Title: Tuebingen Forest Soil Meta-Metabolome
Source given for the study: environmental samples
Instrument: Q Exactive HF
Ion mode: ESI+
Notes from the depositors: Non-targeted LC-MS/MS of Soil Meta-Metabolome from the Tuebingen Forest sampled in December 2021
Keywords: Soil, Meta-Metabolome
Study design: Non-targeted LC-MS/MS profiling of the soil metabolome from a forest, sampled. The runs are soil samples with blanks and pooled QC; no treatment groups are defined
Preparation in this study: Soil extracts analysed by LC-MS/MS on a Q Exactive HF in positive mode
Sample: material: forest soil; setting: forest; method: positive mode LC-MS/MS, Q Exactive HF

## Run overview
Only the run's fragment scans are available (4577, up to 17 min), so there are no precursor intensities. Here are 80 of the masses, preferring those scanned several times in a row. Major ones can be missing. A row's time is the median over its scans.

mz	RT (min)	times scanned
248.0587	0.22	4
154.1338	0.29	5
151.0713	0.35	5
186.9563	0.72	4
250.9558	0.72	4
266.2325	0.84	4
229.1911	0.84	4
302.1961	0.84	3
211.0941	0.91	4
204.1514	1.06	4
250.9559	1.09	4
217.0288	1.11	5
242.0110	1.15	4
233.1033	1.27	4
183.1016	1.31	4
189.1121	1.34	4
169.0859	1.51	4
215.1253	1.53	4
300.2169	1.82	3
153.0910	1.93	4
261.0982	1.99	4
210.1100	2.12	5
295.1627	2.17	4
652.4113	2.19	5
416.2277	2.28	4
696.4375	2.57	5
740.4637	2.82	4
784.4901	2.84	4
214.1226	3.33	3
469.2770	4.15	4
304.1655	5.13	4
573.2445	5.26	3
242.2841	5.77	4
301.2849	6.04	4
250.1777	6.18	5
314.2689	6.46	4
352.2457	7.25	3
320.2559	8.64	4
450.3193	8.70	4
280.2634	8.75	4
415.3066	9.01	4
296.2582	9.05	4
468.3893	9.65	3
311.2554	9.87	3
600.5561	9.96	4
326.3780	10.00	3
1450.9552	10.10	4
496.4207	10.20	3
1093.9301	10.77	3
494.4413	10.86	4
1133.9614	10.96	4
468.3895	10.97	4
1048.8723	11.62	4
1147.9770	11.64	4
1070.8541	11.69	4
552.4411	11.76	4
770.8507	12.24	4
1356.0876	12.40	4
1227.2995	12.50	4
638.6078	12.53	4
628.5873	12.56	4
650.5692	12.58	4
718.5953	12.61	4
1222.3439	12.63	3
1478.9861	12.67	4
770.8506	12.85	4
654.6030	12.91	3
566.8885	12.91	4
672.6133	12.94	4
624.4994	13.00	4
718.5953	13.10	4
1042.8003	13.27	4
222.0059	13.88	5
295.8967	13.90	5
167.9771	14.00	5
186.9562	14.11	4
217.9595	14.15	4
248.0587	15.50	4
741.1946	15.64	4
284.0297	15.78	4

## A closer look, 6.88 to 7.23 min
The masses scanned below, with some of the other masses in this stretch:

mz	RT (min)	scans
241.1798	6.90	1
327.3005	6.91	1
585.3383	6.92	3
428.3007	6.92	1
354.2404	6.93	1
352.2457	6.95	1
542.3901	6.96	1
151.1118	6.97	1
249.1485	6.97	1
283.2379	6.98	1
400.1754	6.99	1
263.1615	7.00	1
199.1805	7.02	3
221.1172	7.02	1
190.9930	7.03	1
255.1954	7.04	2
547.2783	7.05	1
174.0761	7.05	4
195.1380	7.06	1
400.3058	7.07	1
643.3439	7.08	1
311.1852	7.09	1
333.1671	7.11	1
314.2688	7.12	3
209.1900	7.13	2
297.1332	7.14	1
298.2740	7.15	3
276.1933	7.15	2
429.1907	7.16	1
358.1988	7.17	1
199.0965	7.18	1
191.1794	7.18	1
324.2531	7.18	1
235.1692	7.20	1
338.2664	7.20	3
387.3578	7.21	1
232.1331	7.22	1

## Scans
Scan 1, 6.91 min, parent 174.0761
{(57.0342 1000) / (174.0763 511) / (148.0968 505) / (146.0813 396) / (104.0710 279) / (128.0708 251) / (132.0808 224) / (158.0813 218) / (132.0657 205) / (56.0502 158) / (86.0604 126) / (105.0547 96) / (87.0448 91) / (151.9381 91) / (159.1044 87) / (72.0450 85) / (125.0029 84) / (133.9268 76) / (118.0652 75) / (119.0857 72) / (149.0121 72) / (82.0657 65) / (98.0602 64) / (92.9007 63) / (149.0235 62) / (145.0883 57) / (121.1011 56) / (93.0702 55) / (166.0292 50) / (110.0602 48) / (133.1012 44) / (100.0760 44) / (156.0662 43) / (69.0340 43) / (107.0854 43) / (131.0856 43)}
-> Ion formula C7H12NO4+; adduct and structure open.
Annotated peaks:
56.0502 C3H6N+
57.0342 C3H5O+
69.0340 C4H5O+
72.0450 C3H6NO+
82.0657 C5H8N+ (C2H4O4 lost)
86.0604 C4H8NO+ (C3H4O3 lost)
87.0448 C4H7O2+ (C3H5NO2 lost)
98.0602 C5H8NO+ (C2H4O3 lost)
100.0760 C5H10NO+ (C2H2O3 lost)
104.0710 C4H10NO2+ (C3H2O2 lost)
105.0547 C4H9O3+ (C3H3NO lost)
110.0602 C6H8NO+ (CH2O2 + H2O lost)
128.0708 C6H10NO2+ (CH2O2 lost)
132.0657 C5H10NO3+ (C2H2O lost)
146.0813 C6H12NO3+ (CO lost)
156.0662 C7H10NO3+ (H2O lost)
174.0763 C7H12NO4+ precursor

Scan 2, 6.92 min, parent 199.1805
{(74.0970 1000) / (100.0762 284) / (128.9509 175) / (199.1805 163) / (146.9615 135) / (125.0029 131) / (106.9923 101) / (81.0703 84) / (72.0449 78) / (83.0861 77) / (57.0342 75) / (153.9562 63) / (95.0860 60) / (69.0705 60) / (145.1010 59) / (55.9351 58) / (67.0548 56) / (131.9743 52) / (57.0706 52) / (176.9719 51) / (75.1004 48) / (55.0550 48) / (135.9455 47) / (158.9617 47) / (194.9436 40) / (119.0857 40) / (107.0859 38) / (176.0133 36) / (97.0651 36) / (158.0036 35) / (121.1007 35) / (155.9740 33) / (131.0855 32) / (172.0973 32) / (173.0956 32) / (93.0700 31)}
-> Likely formula C11H22N2O ([M+H]+, ion C11H23N2O+). Class: Organic carbonic acids and derivatives.
Annotated peaks:
55.0550 C4H7+
57.0342 C3H5O+
57.0706 C4H9+
67.0548 C5H7+
69.0705 C5H9+
72.0449 C3H6NO+
74.0970 C4H12N+
81.0703 C6H9+
83.0861 C6H11+
95.0860 C7H11+
100.0762 C5H10NO+ (C6H13N lost)
199.1805 C11H23N2O+ precursor
Possible structures for C11H22N2O [M+H]+ (probability):
3-cyclohexyl-1,1-diethylurea, CCN(CC)C(=O)NC1CCCCC1, p=0.45
none of these, p=0.55

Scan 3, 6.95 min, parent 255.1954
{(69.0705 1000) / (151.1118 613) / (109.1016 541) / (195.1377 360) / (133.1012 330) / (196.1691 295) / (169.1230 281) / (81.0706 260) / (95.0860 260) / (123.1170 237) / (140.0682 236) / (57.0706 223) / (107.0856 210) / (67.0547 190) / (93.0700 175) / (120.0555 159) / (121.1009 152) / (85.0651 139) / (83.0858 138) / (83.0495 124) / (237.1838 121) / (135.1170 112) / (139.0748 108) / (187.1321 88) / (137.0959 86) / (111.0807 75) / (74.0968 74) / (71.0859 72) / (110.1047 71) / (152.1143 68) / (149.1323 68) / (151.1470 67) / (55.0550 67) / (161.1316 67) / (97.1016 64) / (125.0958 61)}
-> Likely formula C15H26O3 ([M+H]+, ion C15H27O3+).
Annotated peaks:
55.0550 C4H7+
57.0706 C4H9+
67.0547 C5H7+
69.0705 C5H9+
71.0859 C5H11+
81.0706 C6H9+
83.0495 C5H7O+
83.0858 C6H11+
85.0651 C5H9O+
93.0700 C7H9+
95.0860 C7H11+
97.1016 C7H13+
107.0856 C8H11+
109.1016 C8H13+
111.0807 C7H11O+
121.1009 C9H13+
123.1170 C9H15+
125.0958 C8H13O+
133.1012 C10H13+
135.1170 C10H15+
137.0959 C9H13O+
149.1323 C11H17+
151.1118 C10H15O+
169.1230 C10H17O2+ (C5H10O lost)
195.1377 C12H19O2+ (C3H8O lost)

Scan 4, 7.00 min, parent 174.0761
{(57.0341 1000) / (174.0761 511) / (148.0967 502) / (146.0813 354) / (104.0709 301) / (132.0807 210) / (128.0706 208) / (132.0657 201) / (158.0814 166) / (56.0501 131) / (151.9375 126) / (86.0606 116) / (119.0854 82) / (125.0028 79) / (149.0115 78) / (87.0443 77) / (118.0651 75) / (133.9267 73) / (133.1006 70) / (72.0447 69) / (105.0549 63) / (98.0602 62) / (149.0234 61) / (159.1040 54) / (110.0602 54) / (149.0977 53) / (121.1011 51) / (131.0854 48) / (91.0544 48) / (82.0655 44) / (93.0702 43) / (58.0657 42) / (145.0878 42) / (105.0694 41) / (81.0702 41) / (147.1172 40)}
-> Ion formula C7H12NO4+; adduct and structure open.
Annotated peaks:
56.0501 C3H6N+
57.0341 C3H5O+
58.0657 C3H8N+
72.0447 C3H6NO+
81.0702 C6H9+ (CH3NO4 lost)
82.0655 C5H8N+ (C2H4O4 lost)
86.0606 C4H8NO+ (C3H4O3 lost)
87.0443 C4H7O2+ (C3H5NO2 lost)
98.0602 C5H8NO+ (C2H4O3 lost)
104.0709 C4H10NO2+ (C3H2O2 lost)
105.0549 C4H9O3+ (C3H3NO lost)
110.0602 C6H8NO+ (CH2O2 + H2O lost)
128.0706 C6H10NO2+ (CH2O2 lost)
132.0657 C5H10NO3+ (C2H2O lost)
146.0813 C6H12NO3+ (CO lost)
174.0761 C7H12NO4+ precursor

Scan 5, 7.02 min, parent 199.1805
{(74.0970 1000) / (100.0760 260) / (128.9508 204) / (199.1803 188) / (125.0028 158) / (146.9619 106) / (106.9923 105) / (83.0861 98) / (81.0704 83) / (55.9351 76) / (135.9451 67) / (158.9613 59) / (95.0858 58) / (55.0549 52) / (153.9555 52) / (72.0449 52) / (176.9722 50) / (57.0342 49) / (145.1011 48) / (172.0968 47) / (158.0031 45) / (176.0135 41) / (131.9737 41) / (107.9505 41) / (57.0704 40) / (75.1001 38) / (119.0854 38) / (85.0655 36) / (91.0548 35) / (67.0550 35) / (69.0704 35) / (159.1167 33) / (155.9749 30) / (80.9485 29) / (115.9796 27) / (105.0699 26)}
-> Likely formula C11H22N2O ([M+H]+, ion C11H23N2O+). Class: Organic carbonic acids and derivatives.
Annotated peaks:
55.0549 C4H7+
57.0342 C3H5O+
72.0449 C3H6NO+
74.0970 C4H12N+
81.0704 C6H9+
83.0861 C6H11+
95.0858 C7H11+
100.0760 C5H10NO+ (C6H13N lost)
199.1803 C11H23N2O+ precursor
Possible structures for C11H22N2O [M+H]+ (probability):
3-cyclohexyl-1,1-diethylurea, CCN(CC)C(=O)NC1CCCCC1, p=0.45
none of these, p=0.55

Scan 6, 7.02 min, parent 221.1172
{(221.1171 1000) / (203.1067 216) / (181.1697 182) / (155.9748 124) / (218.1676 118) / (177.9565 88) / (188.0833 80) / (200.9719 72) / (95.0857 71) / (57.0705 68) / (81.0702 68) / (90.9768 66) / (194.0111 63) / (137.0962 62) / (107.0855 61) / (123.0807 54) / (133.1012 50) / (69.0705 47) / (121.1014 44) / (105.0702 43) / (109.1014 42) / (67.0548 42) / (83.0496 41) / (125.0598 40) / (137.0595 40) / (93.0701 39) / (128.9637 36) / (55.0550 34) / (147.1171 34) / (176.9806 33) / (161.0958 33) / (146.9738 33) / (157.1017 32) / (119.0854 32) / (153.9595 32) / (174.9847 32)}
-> Ion formula C13H17O3+; adduct and structure open.
Annotated peaks:
55.0550 C4H7+
57.0705 C4H9+
67.0548 C5H7+
69.0705 C5H9+
81.0702 C6H9+
83.0496 C5H7O+
93.0701 C7H9+
95.0857 C7H11+
105.0702 C8H9+
107.0855 C8H11+
109.1014 C8H13+
119.0854 C9H11+
121.1014 C9H13+
123.0807 C8H11O+ (C5H6O2 lost)
125.0598 C7H9O2+ (C6H8O lost)
133.1012 C10H13+ (C3H4O3 lost)
137.0595 C8H9O2+ (C5H8O lost)
137.0962 C9H13O+ (C4H4O2 lost)
147.1171 C11H15+ (C2H2O3 lost)
157.1017 C12H13+ (CH2O2 + H2O lost)
161.0958 C11H13O+ (C2H4O2 lost)
188.0833 C12H12O2+•
203.1067 C13H15O2+ (H2O lost)
221.1171 C13H17O3+ precursor

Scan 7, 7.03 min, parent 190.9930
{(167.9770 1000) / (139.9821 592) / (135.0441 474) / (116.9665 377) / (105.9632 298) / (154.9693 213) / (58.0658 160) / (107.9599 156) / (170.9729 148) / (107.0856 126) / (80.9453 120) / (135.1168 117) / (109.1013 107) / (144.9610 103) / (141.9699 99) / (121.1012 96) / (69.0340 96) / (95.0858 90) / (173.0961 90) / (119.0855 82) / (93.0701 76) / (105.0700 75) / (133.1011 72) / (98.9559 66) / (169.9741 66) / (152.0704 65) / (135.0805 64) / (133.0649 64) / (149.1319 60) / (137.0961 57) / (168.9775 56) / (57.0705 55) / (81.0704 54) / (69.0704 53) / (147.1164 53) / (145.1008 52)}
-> Reads as inorganic or metal-containing ion.

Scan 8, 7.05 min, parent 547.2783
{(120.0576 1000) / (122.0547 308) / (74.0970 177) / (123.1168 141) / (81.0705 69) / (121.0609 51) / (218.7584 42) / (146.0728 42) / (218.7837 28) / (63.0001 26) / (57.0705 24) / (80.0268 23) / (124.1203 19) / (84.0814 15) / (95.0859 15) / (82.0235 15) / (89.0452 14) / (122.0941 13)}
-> Fragments with one fitting formula: 123.1168 C9H15+, 81.0705 C6H9+, 74.0970 C4H12N+. No formula scored well. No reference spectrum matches.

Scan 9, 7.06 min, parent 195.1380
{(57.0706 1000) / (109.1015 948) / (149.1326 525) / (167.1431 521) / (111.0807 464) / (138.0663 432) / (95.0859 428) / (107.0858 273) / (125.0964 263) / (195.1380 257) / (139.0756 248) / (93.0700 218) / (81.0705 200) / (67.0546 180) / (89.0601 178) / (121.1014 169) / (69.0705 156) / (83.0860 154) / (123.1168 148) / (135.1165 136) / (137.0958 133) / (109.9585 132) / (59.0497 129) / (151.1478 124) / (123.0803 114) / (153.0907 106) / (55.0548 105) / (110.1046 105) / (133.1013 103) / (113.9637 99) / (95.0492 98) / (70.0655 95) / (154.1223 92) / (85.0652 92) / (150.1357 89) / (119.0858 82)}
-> Ion formula C12H19O2+; adduct and structure open.
Annotated peaks:
55.0548 C4H7+
57.0706 C4H9+
59.0497 C3H7O+
67.0546 C5H7+
69.0705 C5H9+
81.0705 C6H9+
83.0860 C6H11+
85.0652 C5H9O+
93.0700 C7H9+
95.0492 C6H7O+
95.0859 C7H11+
107.0858 C8H11+ (C4H8O2 lost)
109.1015 C8H13+ (C4H6O2 lost)
111.0807 C7H11O+ (C5H8O lost)
119.0858 C9H11+ (C3H8O2 lost)
121.1014 C9H13+ (C3H6O2 lost)
123.0803 C8H11O+ (C4H8O lost)
123.1168 C9H15+ (C3H4O2 lost)
125.0964 C8H13O+ (C4H6O lost)
133.1013 C10H13+ (C2H6O2 lost)
135.1165 C10H15+ (C2H4O2 lost)
137.0958 C9H13O+ (C3H6O lost)
139.0756 C8H11O2+ (C4H8 lost)
149.1326 C11H17+ (CH2O2 lost)
151.1478 C11H19+ (CO2 lost)
153.0907 C9H13O2+ (C3H6 lost)
167.1431 C11H19O+ (CO lost)
195.1380 C12H19O2+ precursor

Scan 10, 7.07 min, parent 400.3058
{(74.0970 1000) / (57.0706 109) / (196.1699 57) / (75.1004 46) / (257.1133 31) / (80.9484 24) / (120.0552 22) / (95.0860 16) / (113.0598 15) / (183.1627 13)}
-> Ion formula C22H42NO5+; adduct and structure open.
Annotated peaks:
57.0706 C4H9+
74.0970 C4H12N+
196.1699 C12H22NO+

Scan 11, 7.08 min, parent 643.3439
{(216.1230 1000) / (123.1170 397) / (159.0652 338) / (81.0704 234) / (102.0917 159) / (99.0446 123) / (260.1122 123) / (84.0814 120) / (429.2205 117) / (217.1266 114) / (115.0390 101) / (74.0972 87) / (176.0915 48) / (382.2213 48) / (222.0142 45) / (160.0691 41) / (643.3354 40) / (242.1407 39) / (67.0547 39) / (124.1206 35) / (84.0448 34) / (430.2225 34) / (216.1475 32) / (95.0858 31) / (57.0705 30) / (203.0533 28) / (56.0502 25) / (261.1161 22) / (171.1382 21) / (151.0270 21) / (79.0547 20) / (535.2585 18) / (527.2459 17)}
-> Fragments with one fitting formula: 123.1170 C9H15+, 115.0390 C5H7O3+, 102.0917 C5H12NO+, 99.0446 C5H7O2+, 84.0814 C5H10N+, 81.0704 C6H9+. No formula scored well. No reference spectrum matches.

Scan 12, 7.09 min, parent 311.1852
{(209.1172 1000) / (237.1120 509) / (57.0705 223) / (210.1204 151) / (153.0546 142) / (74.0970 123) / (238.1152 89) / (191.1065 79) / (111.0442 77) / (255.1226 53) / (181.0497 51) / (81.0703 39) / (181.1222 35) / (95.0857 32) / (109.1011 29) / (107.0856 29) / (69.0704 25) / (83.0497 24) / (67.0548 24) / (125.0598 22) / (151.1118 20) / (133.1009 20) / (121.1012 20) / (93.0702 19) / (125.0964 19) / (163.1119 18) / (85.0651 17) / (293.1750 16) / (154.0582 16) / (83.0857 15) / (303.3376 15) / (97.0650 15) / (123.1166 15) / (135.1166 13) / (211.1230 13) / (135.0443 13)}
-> Likely formula C17H26O5 ([M+H]+, ion C17H27O5+).
Annotated peaks:
57.0705 C4H9+
111.0442 C6H7O2+
153.0546 C8H9O3+
181.0497 C9H9O4+
191.1065 C12H15O2+
209.1172 C12H17O3+
237.1120 C13H17O4+ (C4H10O lost)
255.1226 C13H19O5+ (C4H8 lost)

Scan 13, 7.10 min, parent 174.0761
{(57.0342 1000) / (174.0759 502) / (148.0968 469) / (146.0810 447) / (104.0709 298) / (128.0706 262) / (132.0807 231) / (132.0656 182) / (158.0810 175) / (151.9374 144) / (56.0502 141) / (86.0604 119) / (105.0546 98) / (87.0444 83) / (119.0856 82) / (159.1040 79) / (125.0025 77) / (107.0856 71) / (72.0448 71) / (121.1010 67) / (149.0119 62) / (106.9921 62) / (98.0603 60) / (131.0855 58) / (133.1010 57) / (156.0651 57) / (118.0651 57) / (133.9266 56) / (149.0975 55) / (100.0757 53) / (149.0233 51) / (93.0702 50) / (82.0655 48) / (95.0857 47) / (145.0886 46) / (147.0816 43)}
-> Ion formula C7H12NO4+; adduct and structure open.
Annotated peaks:
56.0502 C3H6N+
57.0342 C3H5O+
72.0448 C3H6NO+
82.0655 C5H8N+ (C2H4O4 lost)
86.0604 C4H8NO+ (C3H4O3 lost)
87.0444 C4H7O2+ (C3H5NO2 lost)
98.0603 C5H8NO+ (C2H4O3 lost)
100.0757 C5H10NO+ (C2H2O3 lost)
104.0709 C4H10NO2+ (C3H2O2 lost)
105.0546 C4H9O3+ (C3H3NO lost)
128.0706 C6H10NO2+ (CH2O2 lost)
132.0656 C5H10NO3+ (C2H2O lost)
146.0810 C6H12NO3+ (CO lost)
156.0651 C7H10NO3+ (H2O lost)
174.0759 C7H12NO4+ precursor

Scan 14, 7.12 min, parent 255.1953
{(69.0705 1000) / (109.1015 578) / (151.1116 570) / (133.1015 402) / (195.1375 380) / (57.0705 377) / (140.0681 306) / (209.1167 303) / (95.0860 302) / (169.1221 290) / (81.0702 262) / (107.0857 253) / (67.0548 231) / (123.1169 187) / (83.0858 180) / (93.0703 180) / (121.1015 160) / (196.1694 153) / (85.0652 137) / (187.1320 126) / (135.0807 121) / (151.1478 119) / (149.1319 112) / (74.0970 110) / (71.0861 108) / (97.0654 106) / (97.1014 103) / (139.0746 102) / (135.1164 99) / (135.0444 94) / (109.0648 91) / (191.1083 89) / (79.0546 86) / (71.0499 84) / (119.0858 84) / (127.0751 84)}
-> Likely formula C15H26O3 ([M+H]+, ion C15H27O3+).
Annotated peaks:
57.0705 C4H9+
67.0548 C5H7+
69.0705 C5H9+
71.0499 C4H7O+
71.0861 C5H11+
79.0546 C6H7+
81.0702 C6H9+
83.0858 C6H11+
85.0652 C5H9O+
93.0703 C7H9+
95.0860 C7H11+
97.0654 C6H9O+
97.1014 C7H13+
107.0857 C8H11+
109.0648 C7H9O+
109.1015 C8H13+
119.0858 C9H11+
121.1015 C9H13+
123.1169 C9H15+
127.0751 C7H11O2+
133.1015 C10H13+
135.0807 C9H11O+
135.1164 C10H15+
151.1116 C10H15O+
151.1478 C11H19+
169.1221 C10H17O2+ (C5H10O lost)

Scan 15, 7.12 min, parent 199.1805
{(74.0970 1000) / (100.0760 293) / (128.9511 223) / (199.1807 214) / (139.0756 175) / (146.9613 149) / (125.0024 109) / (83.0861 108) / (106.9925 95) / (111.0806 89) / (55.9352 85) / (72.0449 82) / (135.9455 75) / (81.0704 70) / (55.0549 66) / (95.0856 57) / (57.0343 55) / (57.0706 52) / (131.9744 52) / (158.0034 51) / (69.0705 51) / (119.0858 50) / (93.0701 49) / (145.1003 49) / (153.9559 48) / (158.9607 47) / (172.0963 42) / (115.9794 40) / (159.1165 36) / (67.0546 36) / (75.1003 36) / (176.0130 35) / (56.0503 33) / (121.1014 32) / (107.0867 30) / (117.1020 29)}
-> Likely formula C11H22N2O ([M+H]+, ion C11H23N2O+). Class: Organic carbonic acids and derivatives.
Annotated peaks:
55.0549 C4H7+
57.0343 C3H5O+
57.0706 C4H9+
69.0705 C5H9+
72.0449 C3H6NO+
74.0970 C4H12N+
81.0704 C6H9+
83.0861 C6H11+
93.0701 C7H9+
95.0856 C7H11+
100.0760 C5H10NO+ (C6H13N lost)
111.0806 C7H11O+ (C4H12N2 lost)
199.1807 C11H23N2O+ precursor
Possible structures for C11H22N2O [M+H]+ (probability):
3-cyclohexyl-1,1-diethylurea, CCN(CC)C(=O)NC1CCCCC1, p=0.45
none of these, p=0.55

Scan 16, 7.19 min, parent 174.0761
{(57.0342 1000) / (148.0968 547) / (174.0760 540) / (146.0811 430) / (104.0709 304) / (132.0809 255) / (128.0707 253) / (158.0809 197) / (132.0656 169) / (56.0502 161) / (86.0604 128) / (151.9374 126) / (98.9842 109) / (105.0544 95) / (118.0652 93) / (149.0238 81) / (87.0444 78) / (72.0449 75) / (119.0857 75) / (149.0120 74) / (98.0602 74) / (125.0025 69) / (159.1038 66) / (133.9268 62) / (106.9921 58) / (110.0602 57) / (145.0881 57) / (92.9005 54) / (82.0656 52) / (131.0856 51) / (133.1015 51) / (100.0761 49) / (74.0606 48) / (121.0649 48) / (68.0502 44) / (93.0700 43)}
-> Ion formula C7H12NO4+; adduct and structure open.
Annotated peaks:
56.0502 C3H6N+
57.0342 C3H5O+
68.0502 C4H6N+
72.0449 C3H6NO+
74.0606 C3H8NO+
82.0656 C5H8N+ (C2H4O4 lost)
86.0604 C4H8NO+ (C3H4O3 lost)
87.0444 C4H7O2+ (C3H5NO2 lost)
98.0602 C5H8NO+ (C2H4O3 lost)
100.0761 C5H10NO+ (C2H2O3 lost)
104.0709 C4H10NO2+ (C3H2O2 lost)
105.0544 C4H9O3+ (C3H3NO lost)
110.0602 C6H8NO+ (CH2O2 + H2O lost)
128.0707 C6H10NO2+ (CH2O2 lost)
132.0656 C5H10NO3+ (C2H2O lost)
146.0811 C6H12NO3+ (CO lost)
174.0760 C7H12NO4+ precursor

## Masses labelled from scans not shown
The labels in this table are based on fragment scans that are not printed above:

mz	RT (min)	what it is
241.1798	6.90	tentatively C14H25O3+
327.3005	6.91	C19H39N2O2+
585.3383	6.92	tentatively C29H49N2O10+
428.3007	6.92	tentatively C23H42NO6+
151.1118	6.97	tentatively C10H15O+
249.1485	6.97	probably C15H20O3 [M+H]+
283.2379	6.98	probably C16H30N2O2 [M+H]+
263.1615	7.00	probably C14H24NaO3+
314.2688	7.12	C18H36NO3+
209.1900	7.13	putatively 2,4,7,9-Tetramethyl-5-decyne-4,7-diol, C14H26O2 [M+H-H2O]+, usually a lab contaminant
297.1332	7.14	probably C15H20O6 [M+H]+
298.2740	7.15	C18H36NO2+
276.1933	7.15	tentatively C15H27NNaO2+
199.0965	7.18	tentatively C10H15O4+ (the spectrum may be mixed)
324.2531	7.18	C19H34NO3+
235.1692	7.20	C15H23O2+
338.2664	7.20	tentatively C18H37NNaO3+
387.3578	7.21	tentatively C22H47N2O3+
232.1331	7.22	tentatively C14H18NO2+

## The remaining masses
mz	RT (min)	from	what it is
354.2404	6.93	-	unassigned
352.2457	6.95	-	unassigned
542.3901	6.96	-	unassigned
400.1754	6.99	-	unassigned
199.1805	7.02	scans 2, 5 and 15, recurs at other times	probably C11H22N2O [M+H]+ (perhaps background, or a peak's tail)
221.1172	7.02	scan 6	C13H17O3+
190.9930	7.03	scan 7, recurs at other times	probably an inorganic or metal-containing ion (perhaps background, or a peak's tail)
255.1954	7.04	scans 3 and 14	probably C15H26O3 [M+H]+
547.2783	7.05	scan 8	unassigned
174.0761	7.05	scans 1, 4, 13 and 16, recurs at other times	C7H12NO4+ (perhaps background, or a peak's tail)
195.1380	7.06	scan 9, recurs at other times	C12H19O2+ (perhaps background, or a peak's tail)
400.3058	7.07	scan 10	C22H42NO5+
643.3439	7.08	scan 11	unassigned
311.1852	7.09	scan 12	probably C17H26O5 [M+H]+
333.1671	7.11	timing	probably [M+Na]+ of the molecule that gives 311.1852 (C17H26O5)
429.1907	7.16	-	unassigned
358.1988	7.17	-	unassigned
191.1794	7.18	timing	probably [M+H-2H2O]+ of the molecule that gives 209.1900 (putatively 2,4,7,9-Tetramethyl-5-decyne-4,7-diol), usually a lab contaminant

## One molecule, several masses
- At 7.09 min, 2 masses probably come from one molecule, C17H26O5: 311.1852 [M+H]+ and 333.1671 [M+Na]+.
- At 7.13 min, 2 masses probably come from one molecule, putatively 2,4,7,9-Tetramethyl-5-decyne-4,7-diol (C14H26O2), usually a lab contaminant: 209.1900 [M+H-H2O]+ and 191.1794 [M+H-2H2O]+.